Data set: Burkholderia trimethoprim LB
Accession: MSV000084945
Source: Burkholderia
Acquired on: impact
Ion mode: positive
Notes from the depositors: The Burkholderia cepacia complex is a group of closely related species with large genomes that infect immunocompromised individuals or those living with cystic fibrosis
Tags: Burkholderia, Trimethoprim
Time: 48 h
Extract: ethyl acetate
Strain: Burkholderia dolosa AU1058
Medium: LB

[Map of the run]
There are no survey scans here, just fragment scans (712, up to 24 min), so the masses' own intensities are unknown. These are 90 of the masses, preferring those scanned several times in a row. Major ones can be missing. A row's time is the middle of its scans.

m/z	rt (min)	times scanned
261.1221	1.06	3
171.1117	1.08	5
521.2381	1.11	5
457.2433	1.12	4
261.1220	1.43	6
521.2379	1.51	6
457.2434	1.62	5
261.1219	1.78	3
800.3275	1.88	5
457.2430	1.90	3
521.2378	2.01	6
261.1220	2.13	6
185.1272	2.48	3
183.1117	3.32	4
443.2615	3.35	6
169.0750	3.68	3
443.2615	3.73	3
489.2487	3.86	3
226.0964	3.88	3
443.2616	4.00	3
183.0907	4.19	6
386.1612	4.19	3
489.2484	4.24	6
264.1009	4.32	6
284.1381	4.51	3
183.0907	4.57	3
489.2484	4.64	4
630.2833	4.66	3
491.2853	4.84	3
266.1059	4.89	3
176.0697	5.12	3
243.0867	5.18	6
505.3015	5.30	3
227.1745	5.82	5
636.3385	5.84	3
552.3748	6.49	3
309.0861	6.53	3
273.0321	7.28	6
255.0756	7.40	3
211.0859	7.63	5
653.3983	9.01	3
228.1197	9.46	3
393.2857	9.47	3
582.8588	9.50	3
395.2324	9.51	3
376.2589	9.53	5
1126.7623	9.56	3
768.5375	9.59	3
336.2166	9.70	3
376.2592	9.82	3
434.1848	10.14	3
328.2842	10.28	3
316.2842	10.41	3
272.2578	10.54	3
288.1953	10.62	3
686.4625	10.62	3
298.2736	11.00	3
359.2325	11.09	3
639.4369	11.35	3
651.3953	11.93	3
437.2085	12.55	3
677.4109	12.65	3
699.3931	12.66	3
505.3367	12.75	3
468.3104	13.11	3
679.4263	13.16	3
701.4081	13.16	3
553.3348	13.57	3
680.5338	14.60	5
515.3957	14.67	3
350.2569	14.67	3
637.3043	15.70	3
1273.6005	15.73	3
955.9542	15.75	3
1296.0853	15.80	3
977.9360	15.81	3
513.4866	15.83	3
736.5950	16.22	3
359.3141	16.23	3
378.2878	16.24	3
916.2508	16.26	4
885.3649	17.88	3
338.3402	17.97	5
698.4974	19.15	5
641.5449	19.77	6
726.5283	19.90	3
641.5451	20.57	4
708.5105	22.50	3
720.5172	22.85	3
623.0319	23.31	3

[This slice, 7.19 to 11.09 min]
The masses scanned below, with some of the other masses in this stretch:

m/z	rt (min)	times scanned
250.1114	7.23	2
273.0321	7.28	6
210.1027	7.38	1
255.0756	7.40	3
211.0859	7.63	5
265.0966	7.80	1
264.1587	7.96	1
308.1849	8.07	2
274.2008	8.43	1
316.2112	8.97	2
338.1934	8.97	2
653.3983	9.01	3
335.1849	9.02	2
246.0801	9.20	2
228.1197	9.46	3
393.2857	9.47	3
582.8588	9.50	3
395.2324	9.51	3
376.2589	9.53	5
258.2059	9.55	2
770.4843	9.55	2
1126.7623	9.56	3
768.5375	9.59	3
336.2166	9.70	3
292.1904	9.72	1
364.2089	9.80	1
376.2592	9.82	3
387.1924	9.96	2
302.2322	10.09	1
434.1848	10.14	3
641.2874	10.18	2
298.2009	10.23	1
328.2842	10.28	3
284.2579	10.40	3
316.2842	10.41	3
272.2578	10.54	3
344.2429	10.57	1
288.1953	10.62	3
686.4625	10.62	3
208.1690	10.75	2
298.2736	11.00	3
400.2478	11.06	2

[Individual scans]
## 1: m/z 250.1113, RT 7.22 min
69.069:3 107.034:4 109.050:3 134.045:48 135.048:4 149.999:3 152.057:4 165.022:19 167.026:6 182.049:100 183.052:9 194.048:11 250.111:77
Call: C11H16N5S+; most likely C11H15N5S as [M+H]+. No structure assigned. Likely class: Imidazopyrimidines.
Structure candidates for C11H15N5S [M+H]+, most likely first:
- N-(3-methylbut-2-enyl)-2-methylsulfanyl-7H-purin-6-amine, CSc1nc(NCC=C(C)C)c2[nH]cnc2n1 0.34
- other 0.66
Assigned peaks:
- 134.045: C5H4N5+
- 165.022: C6H5N4S+ (loss of C5H11N)
- 182.049: C6H8N5S+ (loss of C5H8)
- 194.048: C7H8N5S+ (loss of C4H8)
- 250.111: precursor

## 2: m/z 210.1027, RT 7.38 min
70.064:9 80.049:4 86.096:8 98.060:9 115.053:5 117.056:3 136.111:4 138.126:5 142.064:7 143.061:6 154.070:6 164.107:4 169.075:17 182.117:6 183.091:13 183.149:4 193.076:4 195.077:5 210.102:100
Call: Composition C13H12N3+; not identified further.

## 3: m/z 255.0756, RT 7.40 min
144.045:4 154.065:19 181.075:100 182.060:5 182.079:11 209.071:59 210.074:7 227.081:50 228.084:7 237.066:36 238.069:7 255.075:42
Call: C14H11N2O3+; most likely C14H10N2O3 as [M+H]+. No structure assigned.
Structure candidates for C14H10N2O3 [M+H]+, most likely first:
- 9H-Pyrido(3,4-b)indole-3-carboxylic acid, 1-acetyl-, CC(=O)c1nc(C(=O)O)cc2c1[nH]c1ccccc12 0.15
- O=C(O)c1cc2c([nH]c3ccccc32)c(C=CO)n1 (in silico) 0.10
- other 0.75
Assigned peaks:
- 154.065: C11H8N+
- 181.075: C12H9N2+ (loss of C2H2O3)
- 182.060: C12H8NO+ (loss of C2H3NO2)
- 209.071: C13H9N2O+ (loss of CH2O2)
- 227.081: C13H11N2O2+ (loss of CO)
- 237.066: C14H9N2O2+ (loss of H2O)
- 255.075: precursor

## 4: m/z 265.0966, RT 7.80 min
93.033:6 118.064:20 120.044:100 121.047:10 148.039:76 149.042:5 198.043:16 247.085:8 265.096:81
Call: C16H13N2O2+; most likely C16H12N2O2 as [M+H]+. No structure assigned.
Structure candidates for C16H12N2O2 [M+H]+, most likely first:
- O=C1Nc2ccccc2C(=O)N2c3ccccc3CC12 0.45
- 2-hydroxy-2-(1H-indol-3-yl)-1H-indol-3-one, O=C1c2ccccc2NC1(O)c1c[nH]c2ccccc12 0.04
- other 0.51
Assigned peaks:
- 93.033: C6H5O+
- 118.064: C8H8N+
- 120.044: C7H6NO+
- 148.039: C8H6NO2+
- 198.043: C11H6N2O2+•
- 247.085: C16H11N2O+ (loss of H2O)
- 265.096: precursor

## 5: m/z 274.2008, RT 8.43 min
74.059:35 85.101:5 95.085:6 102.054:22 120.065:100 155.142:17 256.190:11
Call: C14H28NO4+; most likely C14H27NO4 as [M+H]+. No structure assigned. Likely class: Carboxylic acids and derivatives.
Structure candidates for C14H27NO4 [M+H]+, most likely first:
- Thr-C10:0, CCCCCCCCCC(=O)NC(C(=O)O)C(C)O (in silico) 0.11
- other 0.89
Assigned peaks:
- 74.059: C3H8NO+
- 85.101: C6H13+
- 95.085: C7H11+
- 102.054: C4H8NO2+
- 120.065: C4H10NO3+
- 155.142: C10H19O+
- 256.190: C14H26NO3+ (loss of H2O)

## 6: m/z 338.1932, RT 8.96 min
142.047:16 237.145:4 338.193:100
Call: Tentative composition C16H29NNaO5+.
Assigned peaks:
- 142.047: C4H9NNaO3+
- 237.145: C12H22NaO3+
- 338.193: precursor

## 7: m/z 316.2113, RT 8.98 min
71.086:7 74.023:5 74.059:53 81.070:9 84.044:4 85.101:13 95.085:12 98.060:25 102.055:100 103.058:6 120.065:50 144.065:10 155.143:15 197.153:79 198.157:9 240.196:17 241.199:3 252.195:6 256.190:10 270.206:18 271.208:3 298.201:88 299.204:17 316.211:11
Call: Level 2: C16H29NO5 | [M+H]+ | CCCCCCCCCC(=O)CC(=O)NC(CCO)C(=O)O.
Assigned peaks:
- 71.086: C5H11+ (*CCCCC)
- 74.023: C2H4NO2+
- 74.059: C3H8NO+
- 81.070: C6H9+
- 84.044: C4H6NO+
- 85.101: C6H13+ (*CCCCCC)
- 95.085: C7H11+
- 98.060: C5H8NO+
- 102.055: C4H8NO2+
- 120.065: C4H10NO3+ (*NC(CCO)C(=O)O)
- 144.065: C6H10NO3+
- 155.143: C10H19O+ (*C(=O)CCCCCCCCC)
- 197.153: C12H21O2+ (*C(=O)CC(=O)CCCCCCCCC)
- 240.196: C14H26NO2+ (loss of C2H4O3)
- 252.195: C15H26NO2+ (loss of CH2O2 + H2O)
- 256.190: C14H26NO3+ (loss of C2H4O2)
- 270.206: C15H28NO3+ (loss of CH2O2)
- 298.201: C16H28NO4+ (loss of H2O)
- 316.211: precursor

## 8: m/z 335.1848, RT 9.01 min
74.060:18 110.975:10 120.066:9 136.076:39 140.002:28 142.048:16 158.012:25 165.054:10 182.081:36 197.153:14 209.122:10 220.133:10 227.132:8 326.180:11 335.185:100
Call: By mass alone: 120.066 C4H10NO3+, 74.060 C3H8NO+.

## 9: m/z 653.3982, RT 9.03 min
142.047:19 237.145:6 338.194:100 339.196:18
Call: Appears at about the same time as scan 7, and together they fit one molecule, C16H29NO5, as [M+H]+ there and [2M+Na]+ here. From this scan alone: Likely 4-hydroxy-2-(3-oxododecanoylamino)butanoic acid, CCCCCCCCCC(=O)CC(=O)NC(CCO)C(=O)O or a close isomer (C16H29NO5, [2M+Na]+). Another ion of the same compound would help confirm this.
Assigned peaks:
- 142.047: C4H9NNaO3+
- 237.145: C12H22NaO3+

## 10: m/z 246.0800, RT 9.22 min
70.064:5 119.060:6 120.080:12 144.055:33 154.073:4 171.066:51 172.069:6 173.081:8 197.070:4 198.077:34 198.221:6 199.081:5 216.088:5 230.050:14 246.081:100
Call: C11H12N5S+; most likely C11H11N5S as [M+H]+. No structure assigned.
Assigned peaks:
- 70.064: C4H8N+
- 119.060: C7H7N2+
- 120.080: C8H10N+
- 144.055: C8H6N3+
- 171.066: C9H7N4+ (loss of C2H5NS)
- 173.081: C9H9N4+ (loss of C2H3NS)
- 198.077: C10H8N5+ (loss of CH4S)
- 230.050: C10H8N5S+ (loss of CH4)
- 246.081: precursor

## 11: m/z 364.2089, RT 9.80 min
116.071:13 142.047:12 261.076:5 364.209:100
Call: Composition C18H31NNaO5+; not identified further. Another ion of the same compound would help confirm this.
Assigned peaks:
- 116.071: C5H10NO2+
- 142.047: C4H9NNaO3+
- 364.209: precursor

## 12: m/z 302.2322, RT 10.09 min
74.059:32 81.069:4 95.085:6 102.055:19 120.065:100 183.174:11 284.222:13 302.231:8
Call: C16H32NO4+; most likely C16H31NO4 as [M+H]+. No structure assigned. Likely class: Carboxylic acids and derivatives.
Structure candidates for C16H31NO4 [M+H]+, most likely first:
- Thr-C12:0, CCCCCCCCCCCC(=O)NC(C(=O)O)C(C)O 0.21
- other 0.79
Assigned peaks:
- 74.059: C3H8NO+
- 81.069: C6H9+
- 95.085: C7H11+
- 102.055: C4H8NO2+
- 120.065: C4H10NO3+
- 183.174: C12H23O+
- 284.222: C16H30NO3+ (loss of H2O)
- 302.231: precursor

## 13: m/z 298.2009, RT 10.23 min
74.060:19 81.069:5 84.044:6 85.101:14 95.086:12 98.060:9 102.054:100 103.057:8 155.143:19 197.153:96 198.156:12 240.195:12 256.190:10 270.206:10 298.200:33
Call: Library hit: 3-oxo-C12 homoserine lactone; C16H27NO4; [M+H]+; CCCCCCCCCC(=O)CC(=O)NC1CCOC1=O.
Assigned peaks:
- 81.069: C6H9+
- 84.044: C4H6NO+
- 85.101: C6H13+ (*CCCCCC)
- 95.086: C7H11+
- 98.060: C5H8NO+
- 102.054: C4H8NO2+ (*NC1CCOC1=O)
- 155.143: C10H19O+ (*C(=O)CCCCCCCCC)
- 197.153: C12H21O2+ (*C(=O)CC(=O)CCCCCCCCC)
- 240.195: C14H26NO2+ (loss of C2H2O2)
- 256.190: C14H26NO3+ (loss of C2H2O)
- 270.206: C15H28NO3+ (loss of CO)
- 298.200: precursor

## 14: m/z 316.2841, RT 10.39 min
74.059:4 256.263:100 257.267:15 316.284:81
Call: C18H38NO3+; most likely C18H37NO3 as [M+H]+. No structure assigned.
Assigned peaks:
- 256.263: C16H34NO+ (loss of C2H4O2)
- 316.284: precursor

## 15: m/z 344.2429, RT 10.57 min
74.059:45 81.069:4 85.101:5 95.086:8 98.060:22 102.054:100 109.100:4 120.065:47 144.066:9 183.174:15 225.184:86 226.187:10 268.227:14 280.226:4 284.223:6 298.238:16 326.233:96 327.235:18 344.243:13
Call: Level 2: C18H33NO5 | [M+H]+ | CCCCCCCCCCCC(=O)CC(=O)NC(CCO)C(=O)O Chain isomers are possible.
Assigned peaks:
- 74.059: C3H8NO+
- 81.069: C6H9+
- 85.101: C6H13+
- 95.086: C7H11+
- 98.060: C5H8NO+
- 102.054: C4H8NO2+
- 109.100: C8H13+
- 120.065: C4H10NO3+
- 144.066: C6H10NO3+
- 183.174: C12H23O+
- 225.184: C14H25O2+
- 268.227: C16H30NO2+ (loss of C2H4O3)
- 280.226: C17H30NO2+ (loss of CH2O2 + H2O)
- 284.223: C16H30NO3+ (loss of C2H4O2)
- 298.238: C17H32NO3+ (loss of CH2O2)
- 326.233: C18H32NO4+ (loss of H2O)
- 344.243: precursor

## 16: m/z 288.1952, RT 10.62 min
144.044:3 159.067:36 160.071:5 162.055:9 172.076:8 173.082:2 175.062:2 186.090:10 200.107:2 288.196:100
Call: Composition C18H26NO2+; not identified further.
Assigned peaks:
- 144.044: C9H6NO+
- 159.067: C10H9NO+•
- 162.055: C9H8NO2+
- 172.076: C11H10NO+
- 186.090: C12H12NO+
- 200.107: C13H14NO+ (loss of C5H12O)
- 288.196: precursor

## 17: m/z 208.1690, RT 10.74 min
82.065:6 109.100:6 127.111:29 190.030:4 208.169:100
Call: Composition C13H22NO+; not identified further.
Assigned peaks:
- 82.065: C5H8N+
- 109.100: C8H13+ (loss of C5H9NO)
- 127.111: C8H15O+ (loss of C5H7N)
- 208.169: precursor

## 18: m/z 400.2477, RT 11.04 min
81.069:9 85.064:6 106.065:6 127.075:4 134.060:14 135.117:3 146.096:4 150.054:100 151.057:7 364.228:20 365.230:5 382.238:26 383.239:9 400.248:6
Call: C24H34NO4+; most likely C24H33NO4 as [M+H]+. No structure assigned.
Structure candidates for C24H33NO4 [M+H]+, most likely first:
- CC(=CCCC(C)=CCc1cc(C(=O)O)ccc1N)CCC=C(C)CCC(=O)O (in silico) 0.17
- other 0.83
Assigned peaks:
- 81.069: C6H9+
- 85.064: C5H9O+
- 106.065: C7H8N+
- 127.075: C7H11O2+
- 134.060: C8H8NO+
- 150.054: C8H8NO2+
- 364.228: C24H30NO2+ (loss of 2 H2O)
- 382.238: C24H32NO3+ (loss of H2O)
- 400.248: precursor

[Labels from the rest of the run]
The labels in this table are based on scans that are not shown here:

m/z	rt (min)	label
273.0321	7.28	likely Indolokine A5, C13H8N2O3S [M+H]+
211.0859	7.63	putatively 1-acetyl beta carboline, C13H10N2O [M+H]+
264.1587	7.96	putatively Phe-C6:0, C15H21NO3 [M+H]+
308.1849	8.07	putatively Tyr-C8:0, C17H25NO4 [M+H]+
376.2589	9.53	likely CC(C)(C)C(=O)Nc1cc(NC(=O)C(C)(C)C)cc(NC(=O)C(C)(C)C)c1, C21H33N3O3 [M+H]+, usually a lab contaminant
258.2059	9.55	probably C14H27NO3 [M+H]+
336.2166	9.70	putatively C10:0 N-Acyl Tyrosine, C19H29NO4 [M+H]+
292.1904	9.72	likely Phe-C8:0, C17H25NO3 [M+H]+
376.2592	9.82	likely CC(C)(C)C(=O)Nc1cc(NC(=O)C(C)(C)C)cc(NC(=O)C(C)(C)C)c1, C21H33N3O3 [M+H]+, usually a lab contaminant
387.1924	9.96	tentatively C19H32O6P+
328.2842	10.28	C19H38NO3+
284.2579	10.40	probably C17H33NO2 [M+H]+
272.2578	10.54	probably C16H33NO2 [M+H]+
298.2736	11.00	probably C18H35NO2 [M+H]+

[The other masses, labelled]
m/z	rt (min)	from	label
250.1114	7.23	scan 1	probably C11H15N5S [M+H]+
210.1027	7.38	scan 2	probably C13H12N3+
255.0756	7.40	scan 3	probably C14H10N2O3 [M+H]+
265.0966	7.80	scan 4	probably C16H12N2O2 [M+H]+
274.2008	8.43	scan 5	probably C14H27NO4 [M+H]+
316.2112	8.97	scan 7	putatively CCCCCCCCCC(=O)CC(=O)NC(CCO)C(=O)O, C16H29NO5 [M+H]+
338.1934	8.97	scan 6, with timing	probably [M+Na]+ of the molecule that gives 316.2112 (putatively CCCCCCCCCC(=O)CC(=O)NC(CCO)C(=O)O)
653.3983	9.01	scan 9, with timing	likely 4-hydroxy-2-(3-oxododecanoylamino)butanoic acid or an isomer, C16H29NO5 [2M+Na]+, though it may just be [2M+Na]+ of the molecule that gives 316.2112 (putatively CCCCCCCCCC(=O)CC(=O)NC(CCO)C(=O)O)
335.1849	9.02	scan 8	not assigned
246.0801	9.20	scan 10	probably C11H11N5S [M+H]+
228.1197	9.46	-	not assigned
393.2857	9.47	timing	probably [M+NH4]+ of the molecule that gives 376.2589 (C21H33N3O3), usually a lab contaminant
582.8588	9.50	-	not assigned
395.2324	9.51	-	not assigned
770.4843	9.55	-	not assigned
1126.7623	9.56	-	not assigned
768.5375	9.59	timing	probably [2M+NH4]+ of the molecule that gives 376.2589 (C21H33N3O3), usually a lab contaminant
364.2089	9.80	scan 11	probably C18H31NNaO5+
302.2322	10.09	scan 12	probably C16H31NO4 [M+H]+
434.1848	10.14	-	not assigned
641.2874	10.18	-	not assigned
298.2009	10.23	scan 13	putatively 3-oxo-C12 homoserine lactone, C16H27NO4 [M+H]+
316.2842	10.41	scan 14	probably C18H37NO3 [M+H]+
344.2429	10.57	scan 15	putatively CCCCCCCCCCCC(=O)CC(=O)NC(CCO)C(=O)O or an isomer, C18H33NO5 [M+H]+
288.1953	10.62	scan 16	C18H26NO2+
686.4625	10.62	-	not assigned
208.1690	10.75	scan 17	C13H22NO+
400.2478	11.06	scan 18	probably C24H33NO4 [M+H]+

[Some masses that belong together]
- At 8.97 min, 2 masses probably come from one molecule, putatively CCCCCCCCCC(=O)CC(=O)NC(CCO)C(=O)O (C16H29NO5): 316.2112 [M+H]+ and 338.1934 [M+Na]+.
- At 9.53 min, 3 masses probably come from one molecule, likely CC(C)(C)C(=O)Nc1cc(NC(=O)C(C)(C)C)cc(NC(=O)C(C)(C)C)c1 (C21H33N3O3), usually a lab contaminant: 376.2589 [M+H]+, 393.2857 [M+NH4]+ and 768.5375 [2M+NH4]+.